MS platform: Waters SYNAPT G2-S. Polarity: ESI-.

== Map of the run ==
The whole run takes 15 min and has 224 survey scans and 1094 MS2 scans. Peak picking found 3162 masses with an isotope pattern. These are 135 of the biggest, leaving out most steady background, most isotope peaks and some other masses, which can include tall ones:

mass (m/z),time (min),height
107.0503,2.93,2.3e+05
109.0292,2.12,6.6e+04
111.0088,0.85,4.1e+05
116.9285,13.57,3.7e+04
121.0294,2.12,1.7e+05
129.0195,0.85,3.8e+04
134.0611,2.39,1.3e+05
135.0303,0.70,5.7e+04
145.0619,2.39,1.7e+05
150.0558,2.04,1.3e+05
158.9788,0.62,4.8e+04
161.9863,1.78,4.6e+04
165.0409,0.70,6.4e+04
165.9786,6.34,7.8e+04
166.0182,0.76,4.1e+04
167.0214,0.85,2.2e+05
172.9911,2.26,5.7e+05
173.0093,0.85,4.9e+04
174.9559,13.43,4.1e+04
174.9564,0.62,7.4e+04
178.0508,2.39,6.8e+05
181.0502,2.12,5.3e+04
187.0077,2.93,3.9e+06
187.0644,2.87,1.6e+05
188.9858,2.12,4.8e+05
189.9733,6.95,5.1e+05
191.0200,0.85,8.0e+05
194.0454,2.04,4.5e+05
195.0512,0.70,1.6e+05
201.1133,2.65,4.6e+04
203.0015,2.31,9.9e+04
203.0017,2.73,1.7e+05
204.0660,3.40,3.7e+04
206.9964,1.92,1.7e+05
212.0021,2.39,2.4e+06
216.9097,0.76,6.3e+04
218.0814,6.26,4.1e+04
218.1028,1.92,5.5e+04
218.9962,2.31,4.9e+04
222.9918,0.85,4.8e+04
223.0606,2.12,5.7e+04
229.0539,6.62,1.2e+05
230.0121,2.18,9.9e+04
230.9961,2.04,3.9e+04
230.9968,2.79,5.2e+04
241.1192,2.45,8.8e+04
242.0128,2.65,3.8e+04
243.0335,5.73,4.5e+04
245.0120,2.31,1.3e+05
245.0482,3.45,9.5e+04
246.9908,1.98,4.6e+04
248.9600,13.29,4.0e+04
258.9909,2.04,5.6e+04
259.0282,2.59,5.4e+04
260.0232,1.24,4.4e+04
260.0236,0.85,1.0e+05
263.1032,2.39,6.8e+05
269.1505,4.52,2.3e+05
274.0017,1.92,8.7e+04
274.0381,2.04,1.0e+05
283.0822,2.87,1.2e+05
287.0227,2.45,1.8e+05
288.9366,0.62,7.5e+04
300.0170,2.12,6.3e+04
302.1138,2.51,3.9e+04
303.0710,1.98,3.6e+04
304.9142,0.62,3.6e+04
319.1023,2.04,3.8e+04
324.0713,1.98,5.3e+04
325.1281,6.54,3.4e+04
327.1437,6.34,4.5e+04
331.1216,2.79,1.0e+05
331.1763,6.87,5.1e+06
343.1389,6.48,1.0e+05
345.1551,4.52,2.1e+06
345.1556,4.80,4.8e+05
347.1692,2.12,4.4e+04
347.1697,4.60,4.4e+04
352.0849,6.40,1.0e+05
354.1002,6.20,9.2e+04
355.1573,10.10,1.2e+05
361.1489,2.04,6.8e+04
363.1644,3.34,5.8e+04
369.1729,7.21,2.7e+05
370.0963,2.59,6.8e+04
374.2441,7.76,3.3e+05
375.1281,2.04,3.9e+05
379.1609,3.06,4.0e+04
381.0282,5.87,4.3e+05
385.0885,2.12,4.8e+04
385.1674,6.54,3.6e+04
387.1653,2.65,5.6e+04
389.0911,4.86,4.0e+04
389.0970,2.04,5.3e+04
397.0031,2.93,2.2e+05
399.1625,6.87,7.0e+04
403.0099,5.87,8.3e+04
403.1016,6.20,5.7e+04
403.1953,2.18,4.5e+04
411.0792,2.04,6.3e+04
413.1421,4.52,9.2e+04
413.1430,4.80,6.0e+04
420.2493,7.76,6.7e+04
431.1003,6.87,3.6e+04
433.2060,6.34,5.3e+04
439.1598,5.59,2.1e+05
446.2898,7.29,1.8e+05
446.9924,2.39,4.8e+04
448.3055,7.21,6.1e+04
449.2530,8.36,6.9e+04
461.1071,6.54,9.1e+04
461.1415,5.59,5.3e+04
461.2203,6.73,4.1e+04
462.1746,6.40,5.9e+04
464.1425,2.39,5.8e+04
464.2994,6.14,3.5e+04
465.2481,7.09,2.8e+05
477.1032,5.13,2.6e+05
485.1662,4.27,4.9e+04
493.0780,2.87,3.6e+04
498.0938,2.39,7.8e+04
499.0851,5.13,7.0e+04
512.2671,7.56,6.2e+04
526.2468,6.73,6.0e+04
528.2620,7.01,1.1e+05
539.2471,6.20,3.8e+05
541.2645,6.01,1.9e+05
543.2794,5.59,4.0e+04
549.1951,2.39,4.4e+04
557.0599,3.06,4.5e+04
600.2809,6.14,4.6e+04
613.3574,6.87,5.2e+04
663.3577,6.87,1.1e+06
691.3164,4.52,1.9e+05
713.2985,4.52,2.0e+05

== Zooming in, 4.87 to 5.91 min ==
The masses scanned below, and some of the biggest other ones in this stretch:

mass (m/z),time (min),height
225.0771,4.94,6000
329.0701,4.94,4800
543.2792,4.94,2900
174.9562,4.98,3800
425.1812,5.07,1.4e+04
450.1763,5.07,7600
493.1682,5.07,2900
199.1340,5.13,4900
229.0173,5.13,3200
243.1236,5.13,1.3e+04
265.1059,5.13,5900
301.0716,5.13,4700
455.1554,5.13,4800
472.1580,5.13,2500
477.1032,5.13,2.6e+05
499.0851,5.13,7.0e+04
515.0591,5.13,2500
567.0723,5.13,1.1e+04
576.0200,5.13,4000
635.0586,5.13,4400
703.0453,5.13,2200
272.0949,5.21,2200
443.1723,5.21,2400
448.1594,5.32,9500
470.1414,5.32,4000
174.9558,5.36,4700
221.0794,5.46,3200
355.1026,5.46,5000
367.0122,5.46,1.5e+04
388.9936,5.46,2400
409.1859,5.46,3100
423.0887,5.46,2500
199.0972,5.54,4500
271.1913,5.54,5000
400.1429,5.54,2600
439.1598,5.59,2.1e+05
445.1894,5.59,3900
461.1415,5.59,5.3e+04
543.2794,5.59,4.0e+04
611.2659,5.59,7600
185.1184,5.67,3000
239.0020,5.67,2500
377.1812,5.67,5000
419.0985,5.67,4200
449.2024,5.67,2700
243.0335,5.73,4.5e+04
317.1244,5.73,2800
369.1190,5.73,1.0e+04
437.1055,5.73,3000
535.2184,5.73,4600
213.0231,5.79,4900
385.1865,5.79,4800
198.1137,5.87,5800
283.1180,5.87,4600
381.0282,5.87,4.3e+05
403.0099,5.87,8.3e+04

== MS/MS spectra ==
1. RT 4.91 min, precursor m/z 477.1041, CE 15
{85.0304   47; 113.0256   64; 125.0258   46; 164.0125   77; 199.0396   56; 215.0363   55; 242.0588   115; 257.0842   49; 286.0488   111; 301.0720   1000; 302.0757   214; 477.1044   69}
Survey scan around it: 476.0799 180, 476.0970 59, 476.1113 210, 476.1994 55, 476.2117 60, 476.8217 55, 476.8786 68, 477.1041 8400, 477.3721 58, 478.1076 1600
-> Ion C22H21O12-, likely [M-H]- of C22H22O12; structure open. Estimated probability 0.93.
Chance of each structure for C22H22O12 [M-H]-:
0.10 Hesperetin 7-O-glucuronide, COc1ccc(C2CC(=O)c3c(O)cc(OC4OC(C(=O)O)C(O)C(O)C4O)cc3O2)cc1O
0.90 other
Peak formulas, by exact mass:
85.0304: C4H5O2-
113.0256: C5H5O3-
125.0258: C6H5O3-
199.0396: C12H7O3-
215.0363: C12H7O4-
257.0842: C15H13O4-
301.0720: C16H13O6-
477.1044: C22H21O12- precursor

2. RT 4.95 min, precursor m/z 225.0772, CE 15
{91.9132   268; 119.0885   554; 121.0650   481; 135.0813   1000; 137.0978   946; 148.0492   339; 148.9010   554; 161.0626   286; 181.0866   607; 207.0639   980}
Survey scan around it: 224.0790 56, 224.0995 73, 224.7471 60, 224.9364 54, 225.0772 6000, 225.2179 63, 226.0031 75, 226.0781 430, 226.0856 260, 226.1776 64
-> Ion formula probably C11H13O5-. Estimated probability 0.81.
Chance of each structure for C11H14O5 [M-H]-:
0.23 2-(2-carboxyethyl)-5-ethyl-4-methylfuran-3-carboxylic acid, CCc1oc(CCC(=O)O)c(C(=O)O)c1C
0.06 3,4-dimethyl-5-carboxymethyl-2-furanpropanoic acid, Cc1c(CCC(=O)O)oc(CC(=O)O)c1C
0.06 2-(2-carboxyethyl)-5-propylfuran-3-carboxylic acid, CCCc1cc(C(=O)O)c(CCC(=O)O)o1
0.65 other
Peak formulas, by exact mass:
121.0650: C8H9O-
135.0813: C9H11O- loss of C2H2O4
137.0978: C9H13O- loss of C2O4
181.0866: C10H13O3- loss of CO2

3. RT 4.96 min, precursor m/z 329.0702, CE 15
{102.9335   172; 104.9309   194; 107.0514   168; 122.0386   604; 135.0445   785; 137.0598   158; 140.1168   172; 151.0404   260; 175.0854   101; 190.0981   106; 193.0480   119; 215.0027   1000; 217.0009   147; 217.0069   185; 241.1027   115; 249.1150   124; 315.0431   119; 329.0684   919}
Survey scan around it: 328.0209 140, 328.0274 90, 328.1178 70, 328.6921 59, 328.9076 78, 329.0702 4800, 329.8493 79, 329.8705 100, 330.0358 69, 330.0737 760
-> Ion C14H17O7S-, likely [M-H]- of C14H18O7S; structure open. A better scan would help confirm this. Estimated probability 0.80.
Chance of each structure for C14H18O7S [M-H]-:
0.34 delta-CEHC sulfate, Cc1cc(OS(=O)(=O)O)cc2c1OC(C)(CCC(=O)O)CC2
0.66 other
Peak formulas, by exact mass:
107.0514: C7H7O-
135.0445: C8H7O2-
137.0598: C8H9O2-
151.0404: C8H7O3-
215.0027: C8H7O5S-
249.1150: C14H17O4- loss of SO3
329.0684: C14H17O7S- precursor

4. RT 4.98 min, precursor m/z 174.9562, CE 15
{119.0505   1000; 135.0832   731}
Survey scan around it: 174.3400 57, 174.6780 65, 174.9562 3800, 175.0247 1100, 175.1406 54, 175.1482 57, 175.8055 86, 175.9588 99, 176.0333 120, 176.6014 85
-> Likely inorganic or metal-containing ion. A better scan would help confirm this. Estimated probability 0.78.

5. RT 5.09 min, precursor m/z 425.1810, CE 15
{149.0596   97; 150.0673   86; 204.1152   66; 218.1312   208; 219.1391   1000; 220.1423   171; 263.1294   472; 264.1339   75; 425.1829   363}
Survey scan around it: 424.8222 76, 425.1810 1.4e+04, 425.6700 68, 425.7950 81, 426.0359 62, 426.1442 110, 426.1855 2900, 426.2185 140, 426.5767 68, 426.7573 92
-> Ion C21H29O9-, likely [M-H]- of C21H30O9; structure open. Estimated probability 0.78.
Chance of each structure for C21H30O9 [M-H]-:
0.44 gamma-CEHC Glc, Cc1c(OC2OC(CO)C(O)C(O)C2O)cc2c(c1C)OC(C)(CCC(=O)O)CC2
0.56 other
Peak formulas, by exact mass:
149.0596: C9H9O2-
219.1391: C14H19O2-
263.1294: C15H19O4-
425.1829: C21H29O9- precursor

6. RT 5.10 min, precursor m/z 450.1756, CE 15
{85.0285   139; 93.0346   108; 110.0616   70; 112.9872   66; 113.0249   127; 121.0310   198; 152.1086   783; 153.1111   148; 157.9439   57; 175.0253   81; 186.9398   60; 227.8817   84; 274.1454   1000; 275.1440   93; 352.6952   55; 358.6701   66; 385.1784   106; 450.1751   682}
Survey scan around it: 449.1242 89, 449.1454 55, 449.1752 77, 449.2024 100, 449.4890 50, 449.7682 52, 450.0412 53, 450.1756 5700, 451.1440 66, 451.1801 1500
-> Ion C22H28NO9-, likely [M-H]- of C22H29NO9; structure open. Estimated probability 0.89. Class: Organooxygen compounds.
Peak formulas, by exact mass:
85.0285: C4H5O2-
93.0346: C6H5O-
110.0616: C6H8NO-
112.9872: C4HO4-
113.0249: C5H5O3-
121.0310: C7H5O2-
152.1086: C9H14NO-
175.0253: C6H7O6-
274.1454: C16H20NO3-
275.1440: C20H19O-
450.1751: C22H28NO9- precursor

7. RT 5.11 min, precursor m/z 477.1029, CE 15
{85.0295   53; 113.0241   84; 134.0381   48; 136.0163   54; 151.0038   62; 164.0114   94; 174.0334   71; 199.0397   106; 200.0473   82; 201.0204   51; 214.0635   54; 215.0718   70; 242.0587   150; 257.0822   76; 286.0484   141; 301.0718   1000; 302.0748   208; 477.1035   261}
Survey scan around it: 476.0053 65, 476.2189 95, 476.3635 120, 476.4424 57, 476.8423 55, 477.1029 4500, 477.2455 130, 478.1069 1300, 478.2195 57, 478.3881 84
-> Ion C22H21O12-, likely [M-H]- of C22H22O12; structure open. Estimated probability 0.93. Class: Flavonoids.
Chance of each structure for C22H22O12 [M-H]-:
0.10 Hesperetin 7-O-glucuronide, COc1ccc(C2CC(=O)c3c(O)cc(OC4OC(C(=O)O)C(O)C(O)C4O)cc3O2)cc1O
0.90 other
Peak formulas, by exact mass:
85.0295: C4H5O2-
113.0241: C5H5O3-
199.0397: C12H7O3-
215.0718: C13H11O3-
257.0822: C15H13O4-
301.0718: C16H13O6-
477.1035: C22H21O12- precursor

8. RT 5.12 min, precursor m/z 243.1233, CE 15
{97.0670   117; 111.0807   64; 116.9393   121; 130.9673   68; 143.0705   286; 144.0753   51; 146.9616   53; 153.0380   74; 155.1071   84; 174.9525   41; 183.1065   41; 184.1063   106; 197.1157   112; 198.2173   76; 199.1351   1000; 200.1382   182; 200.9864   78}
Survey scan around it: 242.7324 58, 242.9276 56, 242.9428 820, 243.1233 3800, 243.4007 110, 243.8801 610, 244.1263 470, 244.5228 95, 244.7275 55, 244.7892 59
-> Ion formula probably C12H19O5-. Estimated probability 0.86.
Peak formulas, by exact mass:
97.0670: C6H9O-
111.0807: C7H11O-
143.0705: C7H11O3-
155.1071: C9H15O2- loss of C3H4O3
199.1351: C11H19O3- loss of CO2

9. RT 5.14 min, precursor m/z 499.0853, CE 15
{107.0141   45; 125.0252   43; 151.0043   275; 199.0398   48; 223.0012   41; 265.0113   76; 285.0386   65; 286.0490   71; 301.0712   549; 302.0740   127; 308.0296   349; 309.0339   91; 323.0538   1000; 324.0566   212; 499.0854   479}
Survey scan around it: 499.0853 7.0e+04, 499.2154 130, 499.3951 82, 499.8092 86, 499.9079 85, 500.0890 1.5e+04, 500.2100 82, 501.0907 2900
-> This mass peaks at the same time as that of scan 1, and the two masses fit one molecule, C22H22O12, as [M-H]- there and [M+Na-2H]- here. The ion is then C22H20NaO12-.
Peak formulas, by exact mass:
125.0252: C6H5O3-
199.0398: C12H7O3-
323.0538: C16H12NaO6-
499.0854: C22H20NaO12- precursor

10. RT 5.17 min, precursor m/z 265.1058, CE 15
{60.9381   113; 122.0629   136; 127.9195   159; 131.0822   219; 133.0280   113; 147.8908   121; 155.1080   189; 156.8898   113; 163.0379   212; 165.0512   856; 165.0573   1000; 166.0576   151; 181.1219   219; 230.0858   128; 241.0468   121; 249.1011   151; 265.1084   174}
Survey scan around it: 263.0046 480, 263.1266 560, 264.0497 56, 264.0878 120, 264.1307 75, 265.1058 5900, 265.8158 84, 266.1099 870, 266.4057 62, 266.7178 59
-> Composition C12H18NaO5-; not identified further. This ion alone may not settle the call. Much of the strong signal is not assigned to this ion.

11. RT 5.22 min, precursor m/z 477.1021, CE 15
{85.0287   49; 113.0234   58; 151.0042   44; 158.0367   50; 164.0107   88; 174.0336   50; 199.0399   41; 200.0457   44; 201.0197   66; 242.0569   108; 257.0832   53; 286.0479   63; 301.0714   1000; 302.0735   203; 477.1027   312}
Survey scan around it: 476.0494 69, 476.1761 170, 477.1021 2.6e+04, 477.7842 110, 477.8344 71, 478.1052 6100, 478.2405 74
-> Ion C22H21O12-, likely [M-H]- of C22H22O12; structure open. Estimated probability 0.91.
Chance of each structure for C22H22O12 [M-H]-:
0.10 Hesperetin 7-O-glucuronide, COc1ccc(C2CC(=O)c3c(O)cc(OC4OC(C(=O)O)C(O)C(O)C4O)cc3O2)cc1O
0.90 other
Peak formulas, by exact mass:
85.0287: C4H5O2-
113.0234: C5H5O3-
199.0399: C12H7O3-
257.0832: C15H13O4-
301.0714: C16H13O6-
477.1027: C22H21O12- precursor

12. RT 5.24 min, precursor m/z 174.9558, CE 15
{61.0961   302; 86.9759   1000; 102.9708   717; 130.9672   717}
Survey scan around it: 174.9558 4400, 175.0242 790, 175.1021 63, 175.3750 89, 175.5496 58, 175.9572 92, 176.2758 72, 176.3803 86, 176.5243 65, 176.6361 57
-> Reads as calcium adduct ion (CaC4H2NO3Na-). Estimated probability 0.55.

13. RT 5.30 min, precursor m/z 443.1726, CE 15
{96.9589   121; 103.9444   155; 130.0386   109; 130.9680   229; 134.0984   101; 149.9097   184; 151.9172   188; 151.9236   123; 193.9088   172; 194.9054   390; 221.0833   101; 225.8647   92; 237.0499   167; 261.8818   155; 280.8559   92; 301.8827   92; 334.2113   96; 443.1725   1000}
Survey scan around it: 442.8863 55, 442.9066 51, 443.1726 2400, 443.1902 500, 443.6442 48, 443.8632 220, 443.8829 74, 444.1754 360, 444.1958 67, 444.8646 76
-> Unassigned.

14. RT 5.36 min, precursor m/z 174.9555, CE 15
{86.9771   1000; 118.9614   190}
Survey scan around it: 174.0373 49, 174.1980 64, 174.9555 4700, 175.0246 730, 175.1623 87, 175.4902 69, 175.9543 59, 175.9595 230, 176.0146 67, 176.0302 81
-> Composition CH5O6P2-; not identified further. A better scan would help confirm this. Much of the strong signal is not assigned to this ion.

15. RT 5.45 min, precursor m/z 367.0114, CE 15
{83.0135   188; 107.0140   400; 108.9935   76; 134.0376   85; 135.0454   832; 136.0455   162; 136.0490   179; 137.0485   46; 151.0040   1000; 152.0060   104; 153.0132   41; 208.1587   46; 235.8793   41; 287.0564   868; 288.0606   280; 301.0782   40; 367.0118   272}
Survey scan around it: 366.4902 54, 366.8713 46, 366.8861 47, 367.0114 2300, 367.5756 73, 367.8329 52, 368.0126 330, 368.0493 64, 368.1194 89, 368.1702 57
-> Ion C15H11O9S-, likely [M-H]- of C15H12O9S; structure open. Estimated probability 0.96.
Chance of each structure for C15H12O9S [M-H]-:
0.06 O=C1CC(c2ccc(O)c(OS(=O)(=O)O)c2)Oc2cc(O)cc(O)c21 (in silico)
0.05 O=C1CC(c2ccc(OS(=O)(=O)O)c(O)c2)Oc2cc(O)cc(O)c21 (in silico)
0.89 other
Peak formulas, by exact mass:
83.0135: C4H3O2-
135.0454: C8H7O2-
287.0564: C15H11O6- loss of SO3
367.0118: C15H11O9S- precursor

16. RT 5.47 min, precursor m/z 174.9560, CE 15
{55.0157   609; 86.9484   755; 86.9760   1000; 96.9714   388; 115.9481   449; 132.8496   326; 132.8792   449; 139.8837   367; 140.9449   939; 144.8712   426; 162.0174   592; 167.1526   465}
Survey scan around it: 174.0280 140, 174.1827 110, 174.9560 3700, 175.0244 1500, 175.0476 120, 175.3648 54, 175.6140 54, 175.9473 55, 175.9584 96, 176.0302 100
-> Ion formula probably CH5O6P2-. A better scan would help confirm this. Much of the strong signal is not assigned to this ion.

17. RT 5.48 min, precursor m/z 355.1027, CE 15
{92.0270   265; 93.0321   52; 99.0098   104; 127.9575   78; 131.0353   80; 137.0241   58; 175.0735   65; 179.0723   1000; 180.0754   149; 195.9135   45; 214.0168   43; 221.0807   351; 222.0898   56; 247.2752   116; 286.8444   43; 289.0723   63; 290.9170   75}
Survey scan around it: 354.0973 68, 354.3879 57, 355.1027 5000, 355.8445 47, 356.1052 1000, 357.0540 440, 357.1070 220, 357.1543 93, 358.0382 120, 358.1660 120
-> Ion formula probably C16H19O9-. Estimated probability 0.59.
Peak formulas, by exact mass:
99.0098: C4H3O3-
131.0353: C5H7O4-
137.0241: C7H5O3-
179.0723: C10H11O3-
221.0807: C12H13O4-
289.0723: C15H13O6-

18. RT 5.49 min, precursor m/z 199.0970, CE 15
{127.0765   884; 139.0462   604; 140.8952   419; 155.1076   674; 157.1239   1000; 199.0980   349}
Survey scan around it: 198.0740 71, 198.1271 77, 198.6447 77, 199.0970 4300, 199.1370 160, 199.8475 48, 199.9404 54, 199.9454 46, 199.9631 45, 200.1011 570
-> Ion formula probably C10H15O4-. Much of the strong signal is not assigned to this ion.

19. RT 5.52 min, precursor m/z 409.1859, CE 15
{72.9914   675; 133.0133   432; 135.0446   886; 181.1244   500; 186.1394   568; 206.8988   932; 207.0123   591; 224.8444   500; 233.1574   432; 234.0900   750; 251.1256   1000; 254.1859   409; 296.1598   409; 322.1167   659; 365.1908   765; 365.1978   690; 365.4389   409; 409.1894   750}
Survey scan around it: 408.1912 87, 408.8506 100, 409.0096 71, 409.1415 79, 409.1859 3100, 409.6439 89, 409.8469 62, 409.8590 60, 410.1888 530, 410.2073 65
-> Ion formula probably C21H29O8-. A better scan would help confirm this. Much of the strong signal is not assigned to this ion.

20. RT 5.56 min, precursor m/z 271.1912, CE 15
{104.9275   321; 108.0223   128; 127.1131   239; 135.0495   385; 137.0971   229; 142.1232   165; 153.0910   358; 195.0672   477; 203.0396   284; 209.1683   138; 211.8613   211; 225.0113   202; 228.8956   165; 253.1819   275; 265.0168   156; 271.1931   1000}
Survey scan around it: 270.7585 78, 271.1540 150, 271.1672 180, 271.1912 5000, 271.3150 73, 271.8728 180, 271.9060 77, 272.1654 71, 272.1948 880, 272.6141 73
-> Ion formula probably C15H27O4-. A better scan would help confirm this. Much of the strong signal is not assigned to this ion.

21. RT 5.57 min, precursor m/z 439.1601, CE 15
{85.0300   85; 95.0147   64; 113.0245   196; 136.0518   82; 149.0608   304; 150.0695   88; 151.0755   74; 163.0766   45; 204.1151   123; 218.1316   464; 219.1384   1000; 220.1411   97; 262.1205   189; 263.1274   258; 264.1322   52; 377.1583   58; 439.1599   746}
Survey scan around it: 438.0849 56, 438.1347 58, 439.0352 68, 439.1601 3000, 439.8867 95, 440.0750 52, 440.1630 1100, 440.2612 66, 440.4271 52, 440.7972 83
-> Ion C21H27O10-, likely [M-H]- of C21H28O10; structure open. Estimated probability 0.96.
Chance of each structure for C21H28O10 [M-H]-:
0.44 gamma-CEHC glucuronide, Cc1c(OC2OC(C(=O)O)C(O)C(O)C2O)cc2c(c1C)OC(C)(CCC(=O)O)CC2
0.56 other
Peak formulas, by exact mass:
85.0300: C4H5O2-
95.0147: C5H3O2-
113.0245: C5H5O3-
149.0608: C9H9O2-
151.0755: C9H11O2-
163.0766: C10H11O2-
219.1384: C14H19O2-
263.1274: C15H19O4-
377.1583: C20H25O7- loss of CH2O3
439.1599: C21H27O10- precursor

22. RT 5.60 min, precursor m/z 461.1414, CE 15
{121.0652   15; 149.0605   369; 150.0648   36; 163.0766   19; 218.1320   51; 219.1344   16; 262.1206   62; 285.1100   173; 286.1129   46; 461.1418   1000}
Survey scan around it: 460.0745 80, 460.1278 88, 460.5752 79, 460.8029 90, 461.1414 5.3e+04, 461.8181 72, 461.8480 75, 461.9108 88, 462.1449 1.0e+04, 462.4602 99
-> Appears at about the same time as scan 21, and the two masses fit one molecule, C21H28O10, as [M-H]- there and [M+Na-2H]- here. Tentatively gamma-CEHC glucuronide, Cc1c(OC2OC(C(=O)O)C(O)C(O)C2O)cc2c(c1C)OC(C)(CCC(=O)O)CC2 or a related isomer (C21H28O10, [M+Na-2H]-). This ion alone may not settle the call. Estimated probability 0.50.
Peak formulas, by exact mass:
121.0652: C8H9O-
149.0605: C9H9O2-
163.0766: C10H11O2-
285.1100: C15H18NaO4-
461.1418: C21H26NaO10- precursor

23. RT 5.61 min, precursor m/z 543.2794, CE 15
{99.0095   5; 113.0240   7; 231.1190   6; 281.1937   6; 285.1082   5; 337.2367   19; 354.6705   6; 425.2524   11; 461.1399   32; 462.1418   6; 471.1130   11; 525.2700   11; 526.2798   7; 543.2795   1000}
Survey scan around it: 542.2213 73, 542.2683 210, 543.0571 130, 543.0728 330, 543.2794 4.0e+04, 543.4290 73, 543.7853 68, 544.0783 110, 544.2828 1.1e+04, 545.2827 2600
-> Neutral losses: H2O to 525.2700.

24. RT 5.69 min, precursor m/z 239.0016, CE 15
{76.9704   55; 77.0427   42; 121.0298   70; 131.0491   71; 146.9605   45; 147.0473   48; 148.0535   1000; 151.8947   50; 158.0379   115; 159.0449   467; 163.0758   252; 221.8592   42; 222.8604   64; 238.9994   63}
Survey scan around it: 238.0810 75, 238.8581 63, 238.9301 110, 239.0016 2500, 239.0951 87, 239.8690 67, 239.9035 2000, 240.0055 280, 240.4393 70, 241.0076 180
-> Ion C10H7O5S-, likely [M-H]- of C10H8O5S; structure open. Much of the strong signal is not assigned to this ion.

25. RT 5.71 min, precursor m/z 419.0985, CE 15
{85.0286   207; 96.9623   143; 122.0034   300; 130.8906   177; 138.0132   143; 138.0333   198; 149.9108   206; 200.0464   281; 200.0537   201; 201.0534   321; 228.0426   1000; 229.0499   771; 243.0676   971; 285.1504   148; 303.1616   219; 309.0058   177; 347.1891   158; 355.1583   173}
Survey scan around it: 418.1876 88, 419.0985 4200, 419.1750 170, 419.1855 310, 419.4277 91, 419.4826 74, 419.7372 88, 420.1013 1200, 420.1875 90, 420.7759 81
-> Ion formula probably C20H19O10-. Estimated probability 0.80.
Peak formulas, by exact mass:
85.0286: C4H5O2-
229.0499: C13H9O4-
243.0676: C14H11O4-

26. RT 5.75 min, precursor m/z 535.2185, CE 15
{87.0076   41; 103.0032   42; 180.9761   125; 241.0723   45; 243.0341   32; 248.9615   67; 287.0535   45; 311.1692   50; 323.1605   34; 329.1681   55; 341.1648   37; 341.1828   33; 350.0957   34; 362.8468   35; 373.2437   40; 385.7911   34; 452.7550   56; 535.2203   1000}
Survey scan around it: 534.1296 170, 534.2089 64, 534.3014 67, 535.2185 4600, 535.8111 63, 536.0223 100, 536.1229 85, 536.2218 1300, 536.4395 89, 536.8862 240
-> Not annotated.

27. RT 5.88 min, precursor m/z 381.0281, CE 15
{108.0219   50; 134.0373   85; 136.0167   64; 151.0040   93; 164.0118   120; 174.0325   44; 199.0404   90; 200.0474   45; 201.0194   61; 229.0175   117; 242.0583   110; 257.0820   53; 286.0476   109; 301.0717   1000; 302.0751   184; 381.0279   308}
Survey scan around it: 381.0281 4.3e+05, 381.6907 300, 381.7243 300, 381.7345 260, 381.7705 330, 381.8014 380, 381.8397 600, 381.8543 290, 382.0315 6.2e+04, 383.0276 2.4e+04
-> Ion C16H13O9S-, likely [M-H]- of C16H14O9S; structure open. Estimated probability 1.00.
Chance of each structure for C16H14O9S [M-H]-:
0.11 hesperetin 3'-O-sulfate, COc1ccc(C2CC(=O)c3c(O)cc(O)cc3O2)cc1OS(=O)(=O)O
0.03 COc1cc(C2CC(=O)c3c(O)cc(O)cc3O2)ccc1OS(=O)(=O)O (in silico)
0.86 other
Peak formulas, by exact mass:
199.0404: C12H7O3-
229.0175: C9H9O5S-
257.0820: C15H13O4-
301.0717: C16H13O6- loss of SO3
381.0279: C16H13O9S- precursor

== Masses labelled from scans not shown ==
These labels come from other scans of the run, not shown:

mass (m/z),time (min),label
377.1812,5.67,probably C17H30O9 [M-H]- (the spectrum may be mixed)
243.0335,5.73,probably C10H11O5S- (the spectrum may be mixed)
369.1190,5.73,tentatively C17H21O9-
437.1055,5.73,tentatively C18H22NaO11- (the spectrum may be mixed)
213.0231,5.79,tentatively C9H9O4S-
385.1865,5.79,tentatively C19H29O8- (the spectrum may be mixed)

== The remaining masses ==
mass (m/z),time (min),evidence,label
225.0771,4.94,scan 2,tentatively C11H13O5-
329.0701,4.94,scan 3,probably C14H18O7S [M-H]-
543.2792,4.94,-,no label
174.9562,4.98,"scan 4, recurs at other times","probably an inorganic or metal-containing ion (perhaps background, or a peak's tail)"
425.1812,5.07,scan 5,probably C21H30O9 [M-H]-
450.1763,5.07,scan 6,probably C22H29NO9 [M-H]-
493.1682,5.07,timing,probably [M-H+HCOONa]- of the molecule that gives 425.1812 (C21H30O9)
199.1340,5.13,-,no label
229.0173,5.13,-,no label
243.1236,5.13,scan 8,tentatively C12H19O5-
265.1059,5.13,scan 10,probably C12H18NaO5- (the spectrum may be mixed)
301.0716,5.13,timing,probably an in-source fragment of the molecule that gives 477.1032 (C22H22O12)
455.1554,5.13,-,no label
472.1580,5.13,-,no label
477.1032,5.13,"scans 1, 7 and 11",probably C22H22O12 [M-H]-
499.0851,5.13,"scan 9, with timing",probably [M+Na-2H]- of the molecule that gives 477.1032 (C22H22O12)
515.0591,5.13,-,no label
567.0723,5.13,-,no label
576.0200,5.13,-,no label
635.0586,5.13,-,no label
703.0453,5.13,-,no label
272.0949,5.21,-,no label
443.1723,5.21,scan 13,no label
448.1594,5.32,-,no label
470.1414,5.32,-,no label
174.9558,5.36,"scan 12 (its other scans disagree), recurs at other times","probably a calcium adduct ion (perhaps background, or a peak's tail)"
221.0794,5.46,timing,probably an in-source fragment of the molecule that gives 355.1026 (tentatively C16H19O9-)
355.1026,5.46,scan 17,tentatively C16H19O9-
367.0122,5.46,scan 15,probably C15H12O9S [M-H]-
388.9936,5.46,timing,probably [M+Na-2H]- of the molecule that gives 367.0122 (C15H12O9S)
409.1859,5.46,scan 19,tentatively C21H29O8- (the spectrum may be mixed)
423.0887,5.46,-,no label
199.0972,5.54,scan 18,tentatively C10H15O4- (the spectrum may be mixed)
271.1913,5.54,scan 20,tentatively C15H27O4- (the spectrum may be mixed)
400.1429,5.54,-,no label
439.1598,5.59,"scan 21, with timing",probably [M-H]- of the molecule that gives 461.1415 (tentatively gamma-CEHC glucuronide or an isomer)
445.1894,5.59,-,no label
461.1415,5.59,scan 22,"tentatively gamma-CEHC glucuronide or an isomer, C21H28O10 [M+Na-2H]-"
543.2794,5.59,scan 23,no label
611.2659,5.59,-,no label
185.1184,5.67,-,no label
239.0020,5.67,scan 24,probably C10H8O5S [M-H]- (the spectrum may be mixed)
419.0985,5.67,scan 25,tentatively C20H19O10-
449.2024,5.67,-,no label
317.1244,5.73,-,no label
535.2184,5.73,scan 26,no label
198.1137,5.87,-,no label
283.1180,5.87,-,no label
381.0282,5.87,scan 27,probably C16H14O9S [M-H]-
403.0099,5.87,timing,probably [M+Na-2H]- of the molecule that gives 381.0282 (C16H14O9S)

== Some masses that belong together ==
- At 5.07 min, 2 masses probably come from one molecule, C21H30O9: 425.1812 [M-H]- and 493.1682 [M-H+HCOONa]-.
- At 5.13 min, 3 masses probably come from one molecule, C22H22O12: 477.1032 [M-H]-, 499.0851 [M+Na-2H]- and 301.0716 fragment.
- At 5.46 min, 2 masses probably come from one molecule, C15H12O9S: 367.0122 [M-H]- and 388.9936 [M+Na-2H]-.
- At 5.59 min, 2 masses probably come from one molecule, tentatively gamma-CEHC glucuronide or an isomer (C21H28O10): 461.1415 [M+Na-2H]- and 439.1598 [M-H]-.
- At 5.87 min, 2 masses probably come from one molecule, C16H14O9S: 381.0282 [M-H]- and 403.0099 [M+Na-2H]-.